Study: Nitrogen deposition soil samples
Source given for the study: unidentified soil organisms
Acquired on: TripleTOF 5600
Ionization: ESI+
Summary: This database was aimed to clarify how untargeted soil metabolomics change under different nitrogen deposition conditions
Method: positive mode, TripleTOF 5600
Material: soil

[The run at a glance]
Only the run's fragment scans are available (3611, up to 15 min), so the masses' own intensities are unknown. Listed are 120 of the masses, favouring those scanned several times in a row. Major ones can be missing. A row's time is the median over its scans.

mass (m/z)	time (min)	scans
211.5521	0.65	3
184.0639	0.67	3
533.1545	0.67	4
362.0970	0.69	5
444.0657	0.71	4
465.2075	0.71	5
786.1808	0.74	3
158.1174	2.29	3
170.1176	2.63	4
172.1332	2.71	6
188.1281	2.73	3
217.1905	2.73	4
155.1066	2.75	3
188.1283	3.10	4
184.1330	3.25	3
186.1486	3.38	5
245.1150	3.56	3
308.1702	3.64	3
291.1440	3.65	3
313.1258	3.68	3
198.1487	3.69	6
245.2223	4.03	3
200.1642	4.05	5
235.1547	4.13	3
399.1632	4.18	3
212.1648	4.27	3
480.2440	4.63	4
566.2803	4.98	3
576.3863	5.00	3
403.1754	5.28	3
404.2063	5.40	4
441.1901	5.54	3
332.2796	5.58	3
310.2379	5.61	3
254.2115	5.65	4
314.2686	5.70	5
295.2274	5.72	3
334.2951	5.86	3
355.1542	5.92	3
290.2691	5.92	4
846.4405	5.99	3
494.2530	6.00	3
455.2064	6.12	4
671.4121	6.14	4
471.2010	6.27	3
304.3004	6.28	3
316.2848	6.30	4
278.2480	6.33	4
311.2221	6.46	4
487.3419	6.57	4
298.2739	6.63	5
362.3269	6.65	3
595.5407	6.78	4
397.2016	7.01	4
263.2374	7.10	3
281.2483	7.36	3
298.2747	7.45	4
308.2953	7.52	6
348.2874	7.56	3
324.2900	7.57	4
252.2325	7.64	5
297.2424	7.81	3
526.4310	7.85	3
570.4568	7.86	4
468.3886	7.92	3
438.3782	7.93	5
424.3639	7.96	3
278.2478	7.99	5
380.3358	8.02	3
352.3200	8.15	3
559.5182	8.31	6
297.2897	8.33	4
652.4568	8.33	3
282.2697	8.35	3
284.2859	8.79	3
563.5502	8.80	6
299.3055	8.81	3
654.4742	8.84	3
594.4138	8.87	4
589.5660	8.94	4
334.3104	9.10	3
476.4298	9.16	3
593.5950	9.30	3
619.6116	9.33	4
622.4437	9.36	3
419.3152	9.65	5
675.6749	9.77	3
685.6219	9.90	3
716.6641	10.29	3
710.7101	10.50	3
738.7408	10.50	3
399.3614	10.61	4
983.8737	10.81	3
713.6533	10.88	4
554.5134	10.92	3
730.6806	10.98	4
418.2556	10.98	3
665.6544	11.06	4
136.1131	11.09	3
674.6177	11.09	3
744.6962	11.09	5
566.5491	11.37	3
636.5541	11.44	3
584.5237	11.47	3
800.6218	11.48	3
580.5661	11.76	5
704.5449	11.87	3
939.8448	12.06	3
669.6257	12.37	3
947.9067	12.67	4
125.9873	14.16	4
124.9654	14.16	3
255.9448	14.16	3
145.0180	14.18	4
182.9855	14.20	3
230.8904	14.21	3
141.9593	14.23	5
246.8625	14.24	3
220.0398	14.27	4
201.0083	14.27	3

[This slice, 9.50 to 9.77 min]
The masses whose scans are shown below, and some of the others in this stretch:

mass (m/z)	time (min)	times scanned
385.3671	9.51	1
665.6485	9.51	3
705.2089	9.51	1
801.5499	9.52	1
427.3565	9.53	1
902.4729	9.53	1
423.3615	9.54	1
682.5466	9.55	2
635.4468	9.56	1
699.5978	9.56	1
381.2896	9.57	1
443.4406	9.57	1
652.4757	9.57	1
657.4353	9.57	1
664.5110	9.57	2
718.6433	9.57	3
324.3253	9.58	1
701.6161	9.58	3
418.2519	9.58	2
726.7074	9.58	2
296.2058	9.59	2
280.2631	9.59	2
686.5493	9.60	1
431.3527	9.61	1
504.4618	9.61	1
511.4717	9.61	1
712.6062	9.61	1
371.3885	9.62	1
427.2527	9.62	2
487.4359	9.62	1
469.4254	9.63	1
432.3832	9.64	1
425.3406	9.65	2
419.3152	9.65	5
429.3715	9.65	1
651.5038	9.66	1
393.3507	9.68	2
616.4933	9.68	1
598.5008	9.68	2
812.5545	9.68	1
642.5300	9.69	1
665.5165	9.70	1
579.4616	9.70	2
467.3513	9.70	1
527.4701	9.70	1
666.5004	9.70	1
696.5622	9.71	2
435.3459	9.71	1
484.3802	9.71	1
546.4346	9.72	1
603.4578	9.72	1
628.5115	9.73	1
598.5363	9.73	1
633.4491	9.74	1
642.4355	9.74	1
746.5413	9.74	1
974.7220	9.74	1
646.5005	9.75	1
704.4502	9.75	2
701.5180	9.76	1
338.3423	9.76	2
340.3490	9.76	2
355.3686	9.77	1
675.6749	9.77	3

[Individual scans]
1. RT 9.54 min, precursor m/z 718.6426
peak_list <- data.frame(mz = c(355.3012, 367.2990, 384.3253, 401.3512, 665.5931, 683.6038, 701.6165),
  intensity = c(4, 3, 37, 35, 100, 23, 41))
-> Ion C44H84N3O4+, likely [M+NH4]+ of C44H80N2O4; structure open. (p = 0.72).
Annotated peaks:
  701.6165 = C44H81N2O4+ loss of NH3
  683.6038 = C44H79N2O3+ loss of H2O + NH3
  665.5931 = C44H77N2O2+ loss of 2 H2O + NH3
  401.3512 = C26H45N2O+
  355.3012 = C25H39O+

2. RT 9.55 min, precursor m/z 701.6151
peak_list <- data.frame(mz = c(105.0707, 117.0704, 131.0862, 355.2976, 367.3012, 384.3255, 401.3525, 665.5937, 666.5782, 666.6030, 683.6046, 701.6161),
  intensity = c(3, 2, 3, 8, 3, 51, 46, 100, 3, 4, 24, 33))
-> Tentatively CCCCCCC(O)CCCCCCCCCCC(=O)NCc1cccc(CNC(=O)CCCCCCCCCCC(O)CCCCCC)c1 or a related isomer (C44H80N2O4, [M+H]+). (p = 0.55). Class: Fatty Acyls.
Annotated peaks:
  701.6161 = precursor
  683.6046 = C44H79N2O3+ loss of H2O
  665.5937 = C44H77N2O2+ loss of 2 H2O
  401.3525 = C26H45N2O+
  384.3255 = C26H42NO+

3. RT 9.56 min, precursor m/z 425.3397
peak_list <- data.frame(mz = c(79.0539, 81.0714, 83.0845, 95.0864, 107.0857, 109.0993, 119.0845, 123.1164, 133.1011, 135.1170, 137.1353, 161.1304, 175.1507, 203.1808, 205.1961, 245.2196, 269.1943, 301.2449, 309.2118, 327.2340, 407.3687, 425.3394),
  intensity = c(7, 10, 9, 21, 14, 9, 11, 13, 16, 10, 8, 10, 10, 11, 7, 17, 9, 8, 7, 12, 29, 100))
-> Composition C29H45O2+; not identified further. This scan alone may not settle the call. (p = 0.97).
Annotated peaks:
  425.3394 = precursor
  327.2340 = C22H31O2+ loss of C7H14
  205.1961 = C15H25+
  203.1808 = C15H23+
  135.1170 = C10H15+
  133.1011 = C10H13+
  123.1164 = C9H15+
  119.0845 = C9H11+
  107.0857 = C8H11+
  95.0864 = C7H11+
  83.0845 = C6H11+
  81.0714 = C6H9+
  79.0539 = C6H7+

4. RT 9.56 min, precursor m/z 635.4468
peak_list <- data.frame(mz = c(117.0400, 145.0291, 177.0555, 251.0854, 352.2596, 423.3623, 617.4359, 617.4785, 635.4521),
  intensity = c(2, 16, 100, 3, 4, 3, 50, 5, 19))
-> Tentatively COc1cc(C=CC(=O)OCCCCCCCCCCCCCCCCCCCCCCCC(=O)OCC(O)CO)ccc1O or a related isomer (C37H62O8, [M+H]+). (p = 0.51). Class: Cinnamic acids and derivatives.
Ranked candidates for C37H62O8 [M+H]+:
  COc1cc(C=CC(=O)OCCCCCCCCCCCCCCCCCCCCCCCC(=O)OCC(O)CO)ccc1O, p=0.36
  COc1cc(C=CC(=O)OCC(O)COC(=O)CCCCCCCCCCCCCCCCCCCCCCCO)ccc1O (in silico), p=0.04
  other, p=0.60
Annotated peaks:
  635.4521 = precursor
  177.0555 = C10H9O3+
  145.0291 = C9H5O2+

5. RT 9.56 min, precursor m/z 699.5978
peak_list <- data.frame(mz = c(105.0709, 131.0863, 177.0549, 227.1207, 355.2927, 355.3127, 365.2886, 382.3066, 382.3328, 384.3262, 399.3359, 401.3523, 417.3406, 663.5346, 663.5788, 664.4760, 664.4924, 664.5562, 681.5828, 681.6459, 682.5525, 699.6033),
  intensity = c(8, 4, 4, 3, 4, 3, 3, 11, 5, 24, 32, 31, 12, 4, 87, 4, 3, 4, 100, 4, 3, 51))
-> Losses from the precursor: 2 H2O to 663.5788. Small ions: 105.0709 C8H9+. No formula scored well. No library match.

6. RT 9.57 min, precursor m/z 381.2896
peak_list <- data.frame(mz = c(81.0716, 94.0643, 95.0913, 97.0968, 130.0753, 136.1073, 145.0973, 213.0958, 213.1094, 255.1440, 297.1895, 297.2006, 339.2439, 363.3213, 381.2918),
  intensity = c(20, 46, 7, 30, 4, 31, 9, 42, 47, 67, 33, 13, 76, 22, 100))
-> Losses from the precursor: C3H6 to 339.2439. Small ions: 81.0716 C6H9+. No formula scored well. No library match.

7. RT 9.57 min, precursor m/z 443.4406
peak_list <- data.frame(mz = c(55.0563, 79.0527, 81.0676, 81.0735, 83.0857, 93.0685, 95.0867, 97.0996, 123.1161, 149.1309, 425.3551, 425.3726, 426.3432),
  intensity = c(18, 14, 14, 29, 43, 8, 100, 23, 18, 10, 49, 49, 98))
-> Small ions: 95.0867 C7H11+, 83.0857 C6H11+. No formula scored well. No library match.

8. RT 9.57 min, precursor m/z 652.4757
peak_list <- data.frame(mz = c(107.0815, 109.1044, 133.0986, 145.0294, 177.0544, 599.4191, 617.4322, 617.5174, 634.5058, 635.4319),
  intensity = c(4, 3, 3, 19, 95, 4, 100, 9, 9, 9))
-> Comes out with scan 4, and together they fit one molecule, C37H62O8, as [M+H]+ there and [M+NH4]+ here. The ion is then C37H66NO8+.
Annotated peaks:
  177.0544 = C10H9O3+
  145.0294 = C9H5O2+

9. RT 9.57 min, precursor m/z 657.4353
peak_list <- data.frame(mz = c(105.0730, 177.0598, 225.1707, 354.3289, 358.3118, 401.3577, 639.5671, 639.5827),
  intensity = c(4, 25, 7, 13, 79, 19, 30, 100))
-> Composition C37H62NaO8+; not identified further. This ion alone may not settle the call.

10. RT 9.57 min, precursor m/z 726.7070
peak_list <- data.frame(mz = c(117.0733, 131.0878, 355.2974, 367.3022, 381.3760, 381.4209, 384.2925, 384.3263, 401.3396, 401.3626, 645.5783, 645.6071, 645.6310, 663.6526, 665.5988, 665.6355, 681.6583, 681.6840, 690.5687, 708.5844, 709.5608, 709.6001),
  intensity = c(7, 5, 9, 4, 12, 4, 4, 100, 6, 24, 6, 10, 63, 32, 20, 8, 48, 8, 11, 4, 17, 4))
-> Tentative composition C44H92N3O4+. This ion alone may not settle the call. (p = 0.89).
Annotated peaks:
  681.6840 = C43H89N2O3+ loss of CH3NO
  681.6583 = C42H85N2O4+ loss of C2H7N
  645.6310 = C42H81N2O2+
  401.3626 = C24H49O4+
  401.3396 = C22H45N2O4+
  381.4209 = C25H53N2+
  381.3760 = C25H49O2+
  367.3022 = C26H39O+

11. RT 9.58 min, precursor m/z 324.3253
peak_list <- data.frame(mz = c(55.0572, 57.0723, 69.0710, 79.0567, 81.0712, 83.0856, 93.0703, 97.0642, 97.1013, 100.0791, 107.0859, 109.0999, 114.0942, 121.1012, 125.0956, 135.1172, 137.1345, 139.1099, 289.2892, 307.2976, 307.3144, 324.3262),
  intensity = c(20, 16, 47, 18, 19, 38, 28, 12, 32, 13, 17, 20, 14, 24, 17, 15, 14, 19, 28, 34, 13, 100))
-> Likely the lipid FA 21:1 amide (C21H41NO, [M+H]+). (p = 0.73).
Annotated peaks:
  324.3262 = precursor
  307.2976 = C21H39O+ loss of NH3
  289.2892 = C21H37+ loss of H2O + NH3
  135.1172 = C10H15+
  125.0956 = C8H13O+ loss of C13H29N
  121.1012 = C9H13+
  109.0999 = C8H13+
  107.0859 = C8H11+
  97.1013 = C7H13+
  97.0642 = C6H9O+
  93.0703 = C7H9+
  83.0856 = C6H11+
  81.0712 = C6H9+
  69.0710 = C5H9+

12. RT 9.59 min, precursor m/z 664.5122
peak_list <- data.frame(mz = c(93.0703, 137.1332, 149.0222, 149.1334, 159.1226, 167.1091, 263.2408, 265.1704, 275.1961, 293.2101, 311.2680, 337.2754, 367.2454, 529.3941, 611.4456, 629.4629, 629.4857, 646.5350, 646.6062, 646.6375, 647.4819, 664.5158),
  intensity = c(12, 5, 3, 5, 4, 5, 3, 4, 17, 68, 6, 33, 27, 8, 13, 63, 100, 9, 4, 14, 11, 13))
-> Small ions: 149.1334 C11H17+, 137.1332 C10H17+, 93.0703 C7H9+. No formula scored well. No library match.

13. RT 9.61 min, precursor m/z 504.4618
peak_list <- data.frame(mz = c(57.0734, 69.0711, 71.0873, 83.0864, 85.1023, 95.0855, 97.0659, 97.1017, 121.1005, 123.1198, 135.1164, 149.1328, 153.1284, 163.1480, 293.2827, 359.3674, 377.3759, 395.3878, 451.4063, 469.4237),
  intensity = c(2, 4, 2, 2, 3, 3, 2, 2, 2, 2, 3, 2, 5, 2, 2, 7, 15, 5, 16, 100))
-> Ion C29H62NO5+, likely [M+NH4]+ of C29H58O5; structure open. (p = 0.96). Class: Fatty Acyls.
Annotated peaks:
  469.4237 = C29H57O4+ loss of H2O + NH3
  395.3878 = C26H51O2+
  377.3759 = C26H49O+
  359.3674 = C26H47+
  153.1284 = C10H17O+

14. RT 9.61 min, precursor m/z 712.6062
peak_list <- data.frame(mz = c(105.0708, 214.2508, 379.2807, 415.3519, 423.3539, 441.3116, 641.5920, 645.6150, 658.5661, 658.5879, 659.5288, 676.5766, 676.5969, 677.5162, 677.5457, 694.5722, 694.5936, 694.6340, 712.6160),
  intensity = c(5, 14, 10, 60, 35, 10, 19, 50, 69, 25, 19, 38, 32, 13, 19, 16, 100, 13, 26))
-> Losses from the precursor: H2O to 694.5936. Small ions: 105.0708 C8H9+. No formula scored well. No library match.

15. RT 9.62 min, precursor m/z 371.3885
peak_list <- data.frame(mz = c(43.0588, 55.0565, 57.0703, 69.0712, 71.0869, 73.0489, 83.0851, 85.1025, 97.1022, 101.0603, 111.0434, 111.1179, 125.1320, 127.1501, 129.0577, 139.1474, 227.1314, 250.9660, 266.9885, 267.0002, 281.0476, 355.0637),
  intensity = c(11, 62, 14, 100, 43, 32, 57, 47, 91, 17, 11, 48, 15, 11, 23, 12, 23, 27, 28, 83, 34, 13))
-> Ion C24H51O2+, likely [M+H]+ of C24H50O2; structure open. (p = 0.76).
Ranked candidates for C24H50O2 [M+H]+:
  tetracosane-1,14-diol, CCCCCCCCCCC(O)CCCCCCCCCCCCCO, p=0.08
  tetracosane-1,15-diol, CCCCCCCCCC(O)CCCCCCCCCCCCCCO, p=0.05
  1,24-Tetracosanediol, OCCCCCCCCCCCCCCCCCCCCCCCCO, p=0.04
  tetracosane-1,12-diol, CCCCCCCCCCCCC(O)CCCCCCCCCCCO, p=0.04
  other, p=0.79
Annotated peaks:
  139.1474 = C10H19+
  125.1320 = C9H17+
  111.1179 = C8H15+
  97.1022 = C7H13+
  85.1025 = C6H13+
  83.0851 = C6H11+
  71.0869 = C5H11+
  69.0712 = C5H9+
  57.0703 = C4H9+

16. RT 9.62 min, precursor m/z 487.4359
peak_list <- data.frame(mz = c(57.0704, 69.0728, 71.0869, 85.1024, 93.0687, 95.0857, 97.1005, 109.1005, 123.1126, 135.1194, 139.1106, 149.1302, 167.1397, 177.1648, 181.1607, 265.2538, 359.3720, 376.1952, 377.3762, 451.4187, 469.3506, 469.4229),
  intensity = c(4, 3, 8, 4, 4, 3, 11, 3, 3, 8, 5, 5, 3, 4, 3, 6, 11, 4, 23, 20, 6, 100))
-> Comes out with scan 13, and together they fit one molecule, C29H58O5, as [M+NH4]+ there and [M+H]+ here. Likely the lipid MG 26:0;O (C29H58O5, [M+H]+). (p = 0.81).
Annotated peaks:
  469.4229 = C29H57O4+ loss of H2O
  451.4187 = C29H55O3+ loss of 2 H2O
  377.3762 = C26H49O+
  265.2538 = C18H33O+
  177.1648 = C13H21+
  139.1106 = C9H15O+
  97.1005 = C7H13+
  71.0869 = C5H11+
  57.0704 = C4H9+

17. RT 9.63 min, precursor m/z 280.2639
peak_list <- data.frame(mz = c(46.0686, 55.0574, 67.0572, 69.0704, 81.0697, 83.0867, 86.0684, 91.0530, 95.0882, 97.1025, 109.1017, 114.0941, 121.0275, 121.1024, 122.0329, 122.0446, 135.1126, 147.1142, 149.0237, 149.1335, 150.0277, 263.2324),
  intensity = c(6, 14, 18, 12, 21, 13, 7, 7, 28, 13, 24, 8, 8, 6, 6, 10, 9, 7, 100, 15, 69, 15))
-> Composition C18H34NO+; not identified further. This scan alone may not settle the call. Some main peaks are unassigned, so the spectrum may be mixed.

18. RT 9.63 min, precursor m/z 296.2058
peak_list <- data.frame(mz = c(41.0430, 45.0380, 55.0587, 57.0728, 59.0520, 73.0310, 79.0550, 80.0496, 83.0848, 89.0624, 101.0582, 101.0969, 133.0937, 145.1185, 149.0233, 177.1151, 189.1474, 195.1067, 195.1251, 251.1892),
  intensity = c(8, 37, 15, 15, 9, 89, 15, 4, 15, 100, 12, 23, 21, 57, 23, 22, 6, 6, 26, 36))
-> Small ions: 83.0848 C6H11+, 79.0550 C6H7+. No formula scored well. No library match.

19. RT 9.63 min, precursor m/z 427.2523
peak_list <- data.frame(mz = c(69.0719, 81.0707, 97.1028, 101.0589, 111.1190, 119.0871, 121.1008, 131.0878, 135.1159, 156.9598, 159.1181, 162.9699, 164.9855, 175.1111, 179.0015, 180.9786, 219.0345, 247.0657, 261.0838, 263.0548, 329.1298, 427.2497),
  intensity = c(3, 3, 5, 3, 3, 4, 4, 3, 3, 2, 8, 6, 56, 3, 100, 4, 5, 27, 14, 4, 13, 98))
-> Ranked ion formulas (unconfirmed): C23H39O5S+ 0.20. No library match.

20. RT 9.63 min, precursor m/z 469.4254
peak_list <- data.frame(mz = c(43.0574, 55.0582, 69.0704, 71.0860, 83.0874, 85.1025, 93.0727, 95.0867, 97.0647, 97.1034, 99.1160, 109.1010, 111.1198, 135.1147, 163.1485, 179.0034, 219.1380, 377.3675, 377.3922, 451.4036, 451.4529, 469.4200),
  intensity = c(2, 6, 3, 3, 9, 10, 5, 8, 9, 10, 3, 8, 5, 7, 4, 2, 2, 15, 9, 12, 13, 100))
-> Appears at about the same time as scan 16, and together they fit one molecule, C29H58O5, as [M+H]+ there and [M+H-H2O]+ here. Going by this scan only: Small ions: 99.1160 C7H15+, 95.0867 C7H11+, 85.1025 C6H13+, 71.0860 C5H11+, 69.0704 C5H9+. No formula scored well. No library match.

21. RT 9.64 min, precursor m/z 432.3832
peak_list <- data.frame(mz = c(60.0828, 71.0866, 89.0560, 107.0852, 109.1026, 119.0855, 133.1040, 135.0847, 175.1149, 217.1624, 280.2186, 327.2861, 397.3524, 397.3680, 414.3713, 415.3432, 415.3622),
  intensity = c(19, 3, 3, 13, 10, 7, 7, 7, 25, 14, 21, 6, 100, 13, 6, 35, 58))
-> Tentative composition C28H50NO2+.

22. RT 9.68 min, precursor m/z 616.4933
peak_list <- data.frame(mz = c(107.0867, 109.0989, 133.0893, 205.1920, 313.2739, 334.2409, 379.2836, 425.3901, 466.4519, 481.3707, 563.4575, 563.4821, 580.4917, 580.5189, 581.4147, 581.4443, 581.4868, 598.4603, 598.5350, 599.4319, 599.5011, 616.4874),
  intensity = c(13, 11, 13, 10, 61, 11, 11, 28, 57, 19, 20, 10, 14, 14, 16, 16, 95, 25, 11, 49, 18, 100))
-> Losses from the precursor: HCl to 580.5189. Small ions: 107.0867 C8H11+. No formula scored well. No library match.

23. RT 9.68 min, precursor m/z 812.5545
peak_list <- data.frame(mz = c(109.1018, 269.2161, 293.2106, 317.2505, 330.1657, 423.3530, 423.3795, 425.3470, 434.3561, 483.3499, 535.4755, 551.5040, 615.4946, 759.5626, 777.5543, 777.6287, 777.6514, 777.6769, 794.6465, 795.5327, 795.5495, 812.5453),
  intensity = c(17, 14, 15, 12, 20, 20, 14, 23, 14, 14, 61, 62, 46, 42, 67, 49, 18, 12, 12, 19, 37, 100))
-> Losses from the precursor: NH3 to 795.5327. Small ions: 109.1018 C8H13+. No formula scored well. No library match.

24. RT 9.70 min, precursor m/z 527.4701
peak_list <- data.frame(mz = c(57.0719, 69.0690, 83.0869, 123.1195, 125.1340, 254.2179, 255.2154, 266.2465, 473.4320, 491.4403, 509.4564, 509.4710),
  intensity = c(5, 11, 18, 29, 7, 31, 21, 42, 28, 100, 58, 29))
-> Tentative composition C32H63O5+. This scan alone may not settle the call.

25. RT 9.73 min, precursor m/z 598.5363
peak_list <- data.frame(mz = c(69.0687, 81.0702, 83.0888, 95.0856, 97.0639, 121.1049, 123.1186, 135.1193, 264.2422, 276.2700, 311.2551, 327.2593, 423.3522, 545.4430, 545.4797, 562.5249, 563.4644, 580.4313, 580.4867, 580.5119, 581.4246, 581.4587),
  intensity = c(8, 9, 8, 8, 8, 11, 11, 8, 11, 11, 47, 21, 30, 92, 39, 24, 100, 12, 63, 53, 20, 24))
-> Small ions: 123.1186 C9H15+, 69.0687 C5H9+. No formula scored well. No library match.

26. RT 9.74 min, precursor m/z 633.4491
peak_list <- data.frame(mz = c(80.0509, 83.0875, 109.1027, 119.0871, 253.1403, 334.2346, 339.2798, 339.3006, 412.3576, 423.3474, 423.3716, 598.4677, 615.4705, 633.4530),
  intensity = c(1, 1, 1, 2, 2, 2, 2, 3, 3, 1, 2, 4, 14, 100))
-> Tentative composition C34H66O8P+. This ion alone may not settle the call.

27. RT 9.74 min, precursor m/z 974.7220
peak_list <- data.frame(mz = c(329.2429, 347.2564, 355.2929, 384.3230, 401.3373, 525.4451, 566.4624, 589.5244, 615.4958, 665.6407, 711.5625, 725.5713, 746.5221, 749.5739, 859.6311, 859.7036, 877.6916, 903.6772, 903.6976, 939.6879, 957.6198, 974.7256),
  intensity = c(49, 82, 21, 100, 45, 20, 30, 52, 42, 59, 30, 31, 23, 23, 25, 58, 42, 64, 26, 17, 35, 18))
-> Losses from the precursor: H2O + NH3 to 939.6879. No formula scored well. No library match.

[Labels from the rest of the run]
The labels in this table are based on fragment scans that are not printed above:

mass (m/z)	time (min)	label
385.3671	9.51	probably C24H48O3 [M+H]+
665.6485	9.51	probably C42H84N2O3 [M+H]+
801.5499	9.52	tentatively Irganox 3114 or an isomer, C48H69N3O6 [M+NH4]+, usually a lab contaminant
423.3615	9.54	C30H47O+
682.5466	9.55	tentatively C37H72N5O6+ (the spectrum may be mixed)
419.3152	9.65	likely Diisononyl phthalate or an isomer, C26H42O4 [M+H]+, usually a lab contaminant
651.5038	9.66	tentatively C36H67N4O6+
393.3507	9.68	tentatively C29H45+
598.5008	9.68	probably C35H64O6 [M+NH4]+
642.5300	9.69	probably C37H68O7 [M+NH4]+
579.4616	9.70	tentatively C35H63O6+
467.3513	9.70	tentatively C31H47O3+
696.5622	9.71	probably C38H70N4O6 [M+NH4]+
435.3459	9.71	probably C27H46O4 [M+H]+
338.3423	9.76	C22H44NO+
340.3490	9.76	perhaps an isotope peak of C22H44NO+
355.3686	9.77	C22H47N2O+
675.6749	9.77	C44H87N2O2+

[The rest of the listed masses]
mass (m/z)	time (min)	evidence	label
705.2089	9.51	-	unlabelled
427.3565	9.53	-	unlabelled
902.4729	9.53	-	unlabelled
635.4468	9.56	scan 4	tentatively COc1cc(C=CC(=O)OCCCCCCCCCCCCCCCCCCCCCCCC(=O)OCC(O)CO)ccc1O or an isomer, C37H62O8 [M+H]+
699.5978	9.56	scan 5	unlabelled
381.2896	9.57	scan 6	unlabelled
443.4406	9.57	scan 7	unlabelled
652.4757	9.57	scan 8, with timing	probably [M+NH4]+ of the molecule that gives 635.4468 (C37H62O8)
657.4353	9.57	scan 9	probably C37H62NaO8+
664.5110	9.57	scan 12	unlabelled
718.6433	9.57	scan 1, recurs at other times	probably C44H80N2O4 [M+NH4]+ (perhaps background, or a peak's tail)
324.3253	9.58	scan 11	likely FA 21:1 amide, C21H41NO [M+H]+
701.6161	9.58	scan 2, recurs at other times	tentatively CCCCCCC(O)CCCCCCCCCCC(=O)NCc1cccc(CNC(=O)CCCCCCCCCCC(O)CCCCCC)c1 or an isomer, C44H80N2O4 [M+H]+, usually a lab contaminant (perhaps background, or a peak's tail)
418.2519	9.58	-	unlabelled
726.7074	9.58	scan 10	tentatively C44H92N3O4+
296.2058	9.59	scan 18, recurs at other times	unlabelled (perhaps background, or a peak's tail)
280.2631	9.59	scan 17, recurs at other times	probably C18H34NO+ (the spectrum may be mixed) (perhaps background, or a peak's tail)
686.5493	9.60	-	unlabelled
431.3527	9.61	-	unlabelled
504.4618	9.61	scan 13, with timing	probably [M+NH4]+ of the molecule that gives 487.4359 (likely MG 26:0;O)
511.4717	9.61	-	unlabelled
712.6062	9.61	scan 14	unlabelled
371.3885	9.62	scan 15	probably C24H50O2 [M+H]+
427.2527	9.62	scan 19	unlabelled
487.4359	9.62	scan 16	likely MG 26:0;O, C29H58O5 [M+H]+
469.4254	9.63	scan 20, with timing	probably [M+H-H2O]+ of the molecule that gives 487.4359 (likely MG 26:0;O)
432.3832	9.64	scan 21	tentatively C28H50NO2+
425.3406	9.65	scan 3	probably C29H45O2+
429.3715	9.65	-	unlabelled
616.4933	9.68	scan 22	unlabelled
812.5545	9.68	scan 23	unlabelled
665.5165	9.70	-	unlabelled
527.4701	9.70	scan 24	tentatively C32H63O5+
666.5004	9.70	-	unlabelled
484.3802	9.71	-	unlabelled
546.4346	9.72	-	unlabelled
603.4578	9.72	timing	probably [M+Na]+ of the molecule that gives 598.5008 (C35H64O6)
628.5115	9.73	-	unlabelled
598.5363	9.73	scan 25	unlabelled
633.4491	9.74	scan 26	tentatively C34H66O8P+
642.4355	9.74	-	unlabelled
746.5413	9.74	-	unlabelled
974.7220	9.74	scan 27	unlabelled
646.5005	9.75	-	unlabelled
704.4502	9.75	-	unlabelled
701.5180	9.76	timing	probably [M+Na]+ of the molecule that gives 696.5622 (C38H70N4O6)

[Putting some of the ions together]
- At 9.56 min, 2 masses probably come from one molecule, tentatively COc1cc(C=CC(=O)OCCCCCCCCCCCCCCCCCCCCCCCC(=O)OCC(O)CO)ccc1O or an isomer (C37H62O8): 635.4468 [M+H]+ and 652.4757 [M+NH4]+.
- At 9.62 min, 3 masses probably come from one molecule, likely MG 26:0;O (C29H58O5): 487.4359 [M+H]+, 504.4618 [M+NH4]+ and 469.4254 [M+H-H2O]+.
- At 9.68 min, 2 masses probably come from one molecule, C35H64O6: 598.5008 [M+NH4]+ and 603.4578 [M+Na]+.
- At 9.71 min, 2 masses probably come from one molecule, C38H70N4O6: 696.5622 [M+NH4]+ and 701.5180 [M+Na]+.